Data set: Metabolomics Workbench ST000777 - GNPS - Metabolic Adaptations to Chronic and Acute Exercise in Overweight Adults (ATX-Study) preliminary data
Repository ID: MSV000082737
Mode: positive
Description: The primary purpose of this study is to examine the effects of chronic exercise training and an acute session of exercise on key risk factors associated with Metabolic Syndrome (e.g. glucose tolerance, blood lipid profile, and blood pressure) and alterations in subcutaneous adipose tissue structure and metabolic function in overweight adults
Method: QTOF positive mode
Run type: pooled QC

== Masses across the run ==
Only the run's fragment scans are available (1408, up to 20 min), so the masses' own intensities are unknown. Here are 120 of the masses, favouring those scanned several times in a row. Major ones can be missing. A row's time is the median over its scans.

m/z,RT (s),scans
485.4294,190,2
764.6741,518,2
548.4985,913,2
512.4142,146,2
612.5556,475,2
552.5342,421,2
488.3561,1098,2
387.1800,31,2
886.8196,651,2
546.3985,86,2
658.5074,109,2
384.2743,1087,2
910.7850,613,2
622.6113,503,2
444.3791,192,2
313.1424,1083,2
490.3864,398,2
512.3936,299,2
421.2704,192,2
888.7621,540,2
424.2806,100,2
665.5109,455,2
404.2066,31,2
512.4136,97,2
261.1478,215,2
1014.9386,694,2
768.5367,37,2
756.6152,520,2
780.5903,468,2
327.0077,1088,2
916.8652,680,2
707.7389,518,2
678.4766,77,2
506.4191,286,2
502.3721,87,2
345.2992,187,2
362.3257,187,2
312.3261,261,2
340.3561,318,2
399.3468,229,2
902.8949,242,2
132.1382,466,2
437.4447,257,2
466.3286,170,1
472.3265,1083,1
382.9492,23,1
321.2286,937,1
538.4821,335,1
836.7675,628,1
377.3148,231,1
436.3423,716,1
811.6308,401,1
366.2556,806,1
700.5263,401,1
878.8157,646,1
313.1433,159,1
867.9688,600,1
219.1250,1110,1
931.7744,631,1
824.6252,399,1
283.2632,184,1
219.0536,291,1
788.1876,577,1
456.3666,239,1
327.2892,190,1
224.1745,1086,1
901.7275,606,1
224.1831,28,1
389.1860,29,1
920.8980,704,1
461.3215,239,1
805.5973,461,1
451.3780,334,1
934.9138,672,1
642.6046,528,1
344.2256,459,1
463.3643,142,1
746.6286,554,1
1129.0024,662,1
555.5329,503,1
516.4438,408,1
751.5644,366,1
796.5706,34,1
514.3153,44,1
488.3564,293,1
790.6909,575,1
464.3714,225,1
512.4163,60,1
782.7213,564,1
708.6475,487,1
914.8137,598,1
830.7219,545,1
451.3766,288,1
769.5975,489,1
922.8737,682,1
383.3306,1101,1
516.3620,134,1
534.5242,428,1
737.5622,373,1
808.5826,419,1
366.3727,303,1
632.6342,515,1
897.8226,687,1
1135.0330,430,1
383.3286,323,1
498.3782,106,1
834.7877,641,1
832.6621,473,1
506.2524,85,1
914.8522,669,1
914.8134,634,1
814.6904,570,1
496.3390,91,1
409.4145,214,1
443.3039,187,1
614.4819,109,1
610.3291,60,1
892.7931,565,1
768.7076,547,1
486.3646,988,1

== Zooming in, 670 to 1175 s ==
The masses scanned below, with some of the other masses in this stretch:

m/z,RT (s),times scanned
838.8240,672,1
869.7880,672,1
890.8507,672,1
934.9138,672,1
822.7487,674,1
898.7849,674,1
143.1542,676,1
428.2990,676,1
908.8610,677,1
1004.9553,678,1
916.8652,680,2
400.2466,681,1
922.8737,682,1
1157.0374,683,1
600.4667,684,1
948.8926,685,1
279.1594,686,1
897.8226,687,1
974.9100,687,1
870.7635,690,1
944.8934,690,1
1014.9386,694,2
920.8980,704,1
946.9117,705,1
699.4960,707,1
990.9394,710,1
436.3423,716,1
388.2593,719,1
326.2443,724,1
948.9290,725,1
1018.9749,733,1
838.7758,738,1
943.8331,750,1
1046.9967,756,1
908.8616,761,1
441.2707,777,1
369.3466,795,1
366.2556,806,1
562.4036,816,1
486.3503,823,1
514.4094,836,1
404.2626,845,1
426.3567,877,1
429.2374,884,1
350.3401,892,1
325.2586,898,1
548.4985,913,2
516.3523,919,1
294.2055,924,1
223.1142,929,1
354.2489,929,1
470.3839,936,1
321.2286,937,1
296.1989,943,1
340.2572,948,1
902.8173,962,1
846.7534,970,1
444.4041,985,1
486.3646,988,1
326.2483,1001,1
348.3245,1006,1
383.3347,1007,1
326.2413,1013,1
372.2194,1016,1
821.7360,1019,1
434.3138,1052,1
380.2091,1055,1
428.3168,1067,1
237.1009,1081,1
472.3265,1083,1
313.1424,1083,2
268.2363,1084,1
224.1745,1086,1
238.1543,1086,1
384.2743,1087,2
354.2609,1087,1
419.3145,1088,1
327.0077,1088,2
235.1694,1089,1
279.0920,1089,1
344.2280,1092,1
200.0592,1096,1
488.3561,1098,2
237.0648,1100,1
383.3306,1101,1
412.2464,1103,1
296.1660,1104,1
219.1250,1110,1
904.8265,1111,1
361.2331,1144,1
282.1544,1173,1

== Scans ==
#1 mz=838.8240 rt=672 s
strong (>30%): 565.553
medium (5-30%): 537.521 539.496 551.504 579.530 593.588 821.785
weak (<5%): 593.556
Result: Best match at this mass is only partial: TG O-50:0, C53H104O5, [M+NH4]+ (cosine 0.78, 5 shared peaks).

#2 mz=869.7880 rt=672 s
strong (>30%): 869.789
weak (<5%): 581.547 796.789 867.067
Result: Best ion formula, uncertain: C55H106NaO5+.

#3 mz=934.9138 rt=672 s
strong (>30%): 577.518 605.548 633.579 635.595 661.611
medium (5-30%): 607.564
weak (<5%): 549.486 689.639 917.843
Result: Best ion formula, uncertain: C60H120NO5+. Much of the strong signal is not assigned to this ion.

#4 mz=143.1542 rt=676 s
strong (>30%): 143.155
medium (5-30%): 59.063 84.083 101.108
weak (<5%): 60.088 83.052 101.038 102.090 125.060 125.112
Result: Best ion formula, uncertain: C8H19N2+. This ion alone may not settle the call.

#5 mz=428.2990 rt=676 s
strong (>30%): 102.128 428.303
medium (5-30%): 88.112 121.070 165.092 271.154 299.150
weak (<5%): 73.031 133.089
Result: Tentative formulas, best first: C23H42NO6+, score 0.63. If C23H42NO6+: assigned ions: 299.150 C15H23O6+, 271.154 C14H23O5+, 165.092 C10H13O2+, 102.128 C6H16N+, 88.112 C5H14N+.

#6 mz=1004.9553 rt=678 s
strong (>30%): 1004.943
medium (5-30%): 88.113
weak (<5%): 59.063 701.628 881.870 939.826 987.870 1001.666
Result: Best ion formula, uncertain: C64H126NO6+. Confidence 0.82. Likely class: Glycerolipids. This scan alone may not settle the call.

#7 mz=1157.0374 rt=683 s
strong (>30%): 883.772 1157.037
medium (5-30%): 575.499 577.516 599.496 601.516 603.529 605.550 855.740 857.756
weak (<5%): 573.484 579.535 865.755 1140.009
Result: Likely formula C73H134O8 ([M+NH4]+, ion C73H138NO8+).

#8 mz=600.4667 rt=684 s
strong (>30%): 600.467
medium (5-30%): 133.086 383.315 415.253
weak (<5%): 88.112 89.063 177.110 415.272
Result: Likely Polidocanol, CCCCCCCCCCCCOCCOCCOCCOCCOCCOCCOCCOCCOCCO or a close isomer (C30H62O10, [M+NH4]+). Confidence 0.80. Likely class: Organooxygen compounds. This scan alone may not settle the call.
Assigned peaks:
  133.086 C6H13O3+
  415.253 C18H39O10+
  600.467 precursor

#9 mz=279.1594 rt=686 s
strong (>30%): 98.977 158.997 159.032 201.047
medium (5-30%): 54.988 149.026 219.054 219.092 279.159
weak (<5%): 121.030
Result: Likely calcium adduct ion: CaC10H27N2O4+. Confidence 0.73.

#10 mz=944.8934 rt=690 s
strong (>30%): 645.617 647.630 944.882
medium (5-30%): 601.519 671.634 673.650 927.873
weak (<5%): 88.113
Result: Best ion formula, uncertain: C61H118NO5+. Confidence 0.89. Likely class: Glycerolipids.
Assigned peaks:
  645.617 C43H81O3+
  671.634 C45H83O3+
  673.650 C45H85O3+
  927.873 C61H115O5+ (loss of NH3)

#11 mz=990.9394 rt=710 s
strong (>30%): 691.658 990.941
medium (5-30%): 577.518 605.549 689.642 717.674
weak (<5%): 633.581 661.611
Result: triacylglycerol; TG 60:1; C63H120O6; [M+NH4]+. Only the total of carbons and double bonds is known.
Assigned peaks:
  577.518 C37H69O4+
  605.549 C39H73O4+
  633.581 C41H77O4+
  661.611 C43H81O4+
  689.642 C45H85O4+
  691.658 C45H87O4+
  717.674 C47H89O4+
  990.941 precursor

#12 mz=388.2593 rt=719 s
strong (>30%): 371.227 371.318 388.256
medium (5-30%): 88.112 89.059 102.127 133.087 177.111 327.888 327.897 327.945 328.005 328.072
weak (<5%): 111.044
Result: Small ions: 133.087 C6H13O3+, 102.127 C6H16N+, 89.059 C4H9O2+, 88.112 C5H14N+.

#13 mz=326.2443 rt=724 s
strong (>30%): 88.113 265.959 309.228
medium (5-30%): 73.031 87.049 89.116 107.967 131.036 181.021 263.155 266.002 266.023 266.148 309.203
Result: Small ions: 88.113 C5H14N+.

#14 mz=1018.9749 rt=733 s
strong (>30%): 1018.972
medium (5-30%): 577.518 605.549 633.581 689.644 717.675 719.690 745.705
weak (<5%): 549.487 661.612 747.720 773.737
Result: triacylglycerol; TG 62:1; C65H124O6; [M+NH4]+.
Assigned peaks:
  577.518 C37H69O4+
  605.549 C39H73O4+
  633.581 C41H77O4+
  661.612 C43H81O4+
  689.644 C45H85O4+
  717.675 C47H89O4+
  719.690 C47H91O4+
  745.705 C49H93O4+
  747.720 C49H95O4+
  773.737 C51H97O4+
  1018.972 precursor

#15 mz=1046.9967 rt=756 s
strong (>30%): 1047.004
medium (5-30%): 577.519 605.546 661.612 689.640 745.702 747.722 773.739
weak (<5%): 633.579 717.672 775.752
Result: Likely formula C67H128O6 ([M+NH4]+, ion C67H132NO6+). Confidence 0.80.
Assigned peaks:
  577.519 C37H69O4+
  633.579 C41H77O4+
  661.612 C43H81O4+
  717.672 C47H89O4+
  747.722 C49H95O4+
  773.739 C51H97O4+
  775.752 C51H99O4+
  1047.004 precursor

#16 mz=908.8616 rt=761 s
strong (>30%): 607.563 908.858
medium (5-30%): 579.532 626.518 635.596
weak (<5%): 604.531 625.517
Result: triacylglycerol; TG 54:0; C57H110O6; [M+NH4]+. Only the total of carbons and double bonds is known.
Assigned peaks:
  579.532 C37H71O4+
  607.563 C39H75O4+
  635.596 C41H79O4+
  908.858 precursor

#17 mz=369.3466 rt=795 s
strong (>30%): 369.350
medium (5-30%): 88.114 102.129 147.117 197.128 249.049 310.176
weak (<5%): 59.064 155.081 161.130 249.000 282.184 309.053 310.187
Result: Small ions: 147.117 C11H15+.

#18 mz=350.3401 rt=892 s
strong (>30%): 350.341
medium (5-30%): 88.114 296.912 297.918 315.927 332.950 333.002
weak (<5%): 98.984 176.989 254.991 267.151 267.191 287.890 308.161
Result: Unassigned.

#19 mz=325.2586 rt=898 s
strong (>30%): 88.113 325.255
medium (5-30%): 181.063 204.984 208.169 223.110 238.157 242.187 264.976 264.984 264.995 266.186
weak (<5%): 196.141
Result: Tentative formulas, best first: C17H33N4O2+, score 0.09. Small ions: 88.113 C5H14N+.

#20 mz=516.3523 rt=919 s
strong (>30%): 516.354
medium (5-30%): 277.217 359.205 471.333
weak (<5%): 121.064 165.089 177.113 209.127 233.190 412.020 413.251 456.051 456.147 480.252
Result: Best ion formula, uncertain: C27H50NO8+. Confidence 0.69.
Assigned peaks:
  121.064 C8H9O+
  233.190 C16H25O+
  277.217 C18H29O2+
  359.205 C18H31O7+
  413.251 C22H37O7+
  471.333 C26H47O7+ (loss of CH3NO)
  516.354 precursor

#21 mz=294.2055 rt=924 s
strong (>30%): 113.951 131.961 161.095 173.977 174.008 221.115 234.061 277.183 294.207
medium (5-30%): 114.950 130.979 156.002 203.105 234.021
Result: Best ion formula, uncertain: C17H28NO3+. Much of the strong signal is not assigned to this ion.

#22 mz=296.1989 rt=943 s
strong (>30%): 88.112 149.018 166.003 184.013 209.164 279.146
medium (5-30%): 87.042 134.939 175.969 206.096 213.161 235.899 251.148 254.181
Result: Small ions: 88.112 C5H14N+.

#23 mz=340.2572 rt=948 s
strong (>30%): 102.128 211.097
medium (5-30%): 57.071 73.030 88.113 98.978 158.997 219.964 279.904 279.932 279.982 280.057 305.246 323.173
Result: Small ions: 102.128 C6H16N+, 88.113 C5H14N+, 57.071 C4H9+.

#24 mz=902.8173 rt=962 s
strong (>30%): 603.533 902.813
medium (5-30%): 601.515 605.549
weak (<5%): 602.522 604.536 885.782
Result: Lipid: TG 54:3 (C57H104O6, [M+NH4]+). Sum composition; the individual chains are not resolved.
Assigned peaks:
  603.533 C39H71O4+
  605.549 C39H73O4+
  902.813 precursor

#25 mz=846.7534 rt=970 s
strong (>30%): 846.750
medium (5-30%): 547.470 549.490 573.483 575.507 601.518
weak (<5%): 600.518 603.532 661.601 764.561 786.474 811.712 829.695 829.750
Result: Level 3: TG 50:3 | C53H96O6 | [M+NH4]+. Sum composition; the individual chains are not resolved.
Assigned peaks:
  547.470 C35H63O4+
  549.490 C35H65O4+
  575.507 C37H67O4+
  600.518 C35H70NO6+
  601.518 C39H69O4+
  603.532 C39H71O4+
  661.601 C42H79NO4+•
  846.750 precursor

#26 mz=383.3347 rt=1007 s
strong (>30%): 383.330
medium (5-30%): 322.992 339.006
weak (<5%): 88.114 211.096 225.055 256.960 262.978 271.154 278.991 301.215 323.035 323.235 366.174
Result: Not annotated.

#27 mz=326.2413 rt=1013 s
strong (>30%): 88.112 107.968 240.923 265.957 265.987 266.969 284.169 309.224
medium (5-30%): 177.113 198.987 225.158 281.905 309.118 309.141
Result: Small ions: 88.112 C5H14N+.

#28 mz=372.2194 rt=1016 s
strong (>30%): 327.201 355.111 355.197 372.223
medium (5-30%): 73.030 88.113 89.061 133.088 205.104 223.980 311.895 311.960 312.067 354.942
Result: Precursor loses CH3NO to 327.201. Small ions: 89.061 C4H9O2+, 88.113 C5H14N+.

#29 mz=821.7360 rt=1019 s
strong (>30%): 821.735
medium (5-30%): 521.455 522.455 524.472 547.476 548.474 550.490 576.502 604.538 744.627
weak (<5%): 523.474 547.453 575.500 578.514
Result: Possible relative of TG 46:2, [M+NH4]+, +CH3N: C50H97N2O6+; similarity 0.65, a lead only.

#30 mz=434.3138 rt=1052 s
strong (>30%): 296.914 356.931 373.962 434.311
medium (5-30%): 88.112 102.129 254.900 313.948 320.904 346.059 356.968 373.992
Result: Small ions: 102.129 C6H16N+, 88.112 C5H14N+.

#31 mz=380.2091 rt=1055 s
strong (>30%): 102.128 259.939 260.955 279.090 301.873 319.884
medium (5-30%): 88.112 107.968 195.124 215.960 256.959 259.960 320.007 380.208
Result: Small ions: 102.128 C6H16N+, 88.112 C5H14N+.

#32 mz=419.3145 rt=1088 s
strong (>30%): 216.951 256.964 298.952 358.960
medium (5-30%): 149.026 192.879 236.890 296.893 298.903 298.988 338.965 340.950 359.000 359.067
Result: Best ion formula, uncertain: C26H43O4+. This spectrum alone may not be enough to confirm it. Much of the strong signal is not assigned to this ion.

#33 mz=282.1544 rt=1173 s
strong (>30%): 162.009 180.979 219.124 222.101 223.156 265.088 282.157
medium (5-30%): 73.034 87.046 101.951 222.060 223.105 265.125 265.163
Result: Unknown.

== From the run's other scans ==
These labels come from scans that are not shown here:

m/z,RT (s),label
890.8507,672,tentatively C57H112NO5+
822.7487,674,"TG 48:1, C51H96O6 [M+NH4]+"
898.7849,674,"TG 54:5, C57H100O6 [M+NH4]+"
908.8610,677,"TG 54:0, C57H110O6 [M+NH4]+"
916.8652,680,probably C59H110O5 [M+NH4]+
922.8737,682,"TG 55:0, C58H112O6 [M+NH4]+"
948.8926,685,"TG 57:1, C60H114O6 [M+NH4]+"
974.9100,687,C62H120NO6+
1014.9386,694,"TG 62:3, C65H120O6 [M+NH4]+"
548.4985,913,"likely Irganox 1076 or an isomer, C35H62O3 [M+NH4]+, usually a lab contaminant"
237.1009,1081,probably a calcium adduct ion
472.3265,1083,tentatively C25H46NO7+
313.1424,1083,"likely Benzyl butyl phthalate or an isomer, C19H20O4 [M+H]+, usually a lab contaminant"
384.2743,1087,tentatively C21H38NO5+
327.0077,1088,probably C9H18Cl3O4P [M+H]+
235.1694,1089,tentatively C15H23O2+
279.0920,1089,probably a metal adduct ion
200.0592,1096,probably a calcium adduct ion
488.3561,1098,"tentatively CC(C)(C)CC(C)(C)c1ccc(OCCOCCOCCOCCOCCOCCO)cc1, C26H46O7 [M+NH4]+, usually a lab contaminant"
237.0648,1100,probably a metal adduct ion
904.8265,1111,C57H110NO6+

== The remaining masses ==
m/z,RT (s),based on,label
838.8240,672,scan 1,unassigned
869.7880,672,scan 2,tentatively C55H106NaO5+
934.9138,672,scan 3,tentatively C60H120NO5+ (the spectrum may be mixed)
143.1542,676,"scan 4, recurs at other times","tentatively C8H19N2+ (perhaps background, or a peak's tail)"
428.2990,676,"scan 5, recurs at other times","unassigned (perhaps background, or a peak's tail)"
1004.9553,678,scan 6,tentatively C64H126NO6+
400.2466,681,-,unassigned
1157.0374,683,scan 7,probably C73H134O8 [M+NH4]+
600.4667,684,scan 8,"likely Polidocanol or an isomer, C30H62O10 [M+NH4]+, usually a lab contaminant"
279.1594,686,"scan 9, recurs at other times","probably a calcium adduct ion (perhaps background, or a peak's tail)"
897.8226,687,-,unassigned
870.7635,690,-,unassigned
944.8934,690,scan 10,tentatively C61H118NO5+
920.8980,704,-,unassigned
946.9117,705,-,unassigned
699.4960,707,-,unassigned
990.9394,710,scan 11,"TG 60:1, C63H120O6 [M+NH4]+"
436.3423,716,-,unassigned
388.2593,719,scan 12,unassigned
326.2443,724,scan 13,unassigned
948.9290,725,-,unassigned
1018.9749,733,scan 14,"TG 62:1, C65H124O6 [M+NH4]+"
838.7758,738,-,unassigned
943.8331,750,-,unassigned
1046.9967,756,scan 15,probably C67H128O6 [M+NH4]+
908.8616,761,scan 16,"TG 54:0, C57H110O6 [M+NH4]+"
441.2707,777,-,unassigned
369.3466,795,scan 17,unassigned
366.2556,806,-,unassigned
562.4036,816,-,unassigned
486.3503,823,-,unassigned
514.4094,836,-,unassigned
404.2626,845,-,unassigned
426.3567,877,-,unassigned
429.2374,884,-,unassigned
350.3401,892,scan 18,unassigned
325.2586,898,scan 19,unassigned
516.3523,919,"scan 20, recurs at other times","tentatively C27H50NO8+ (perhaps background, or a peak's tail)"
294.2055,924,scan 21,tentatively C17H28NO3+ (the spectrum may be mixed)
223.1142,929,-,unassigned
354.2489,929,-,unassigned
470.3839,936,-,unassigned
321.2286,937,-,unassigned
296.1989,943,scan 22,unassigned
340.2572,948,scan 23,unassigned
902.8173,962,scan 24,"TG 54:3, C57H104O6 [M+NH4]+"
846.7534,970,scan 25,"TG 50:3, C53H96O6 [M+NH4]+"
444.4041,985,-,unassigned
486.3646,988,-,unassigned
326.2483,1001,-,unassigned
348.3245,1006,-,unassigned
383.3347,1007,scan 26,unassigned
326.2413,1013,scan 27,unassigned
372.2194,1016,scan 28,unassigned
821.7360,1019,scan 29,unassigned
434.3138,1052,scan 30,unassigned
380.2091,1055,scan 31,unassigned
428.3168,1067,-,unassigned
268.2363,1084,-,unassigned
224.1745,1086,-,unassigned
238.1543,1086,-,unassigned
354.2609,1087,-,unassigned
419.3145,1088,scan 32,tentatively C26H43O4+ (the spectrum may be mixed)
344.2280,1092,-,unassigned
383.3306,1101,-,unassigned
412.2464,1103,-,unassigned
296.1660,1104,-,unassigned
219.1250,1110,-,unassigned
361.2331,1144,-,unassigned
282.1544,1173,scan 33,unassigned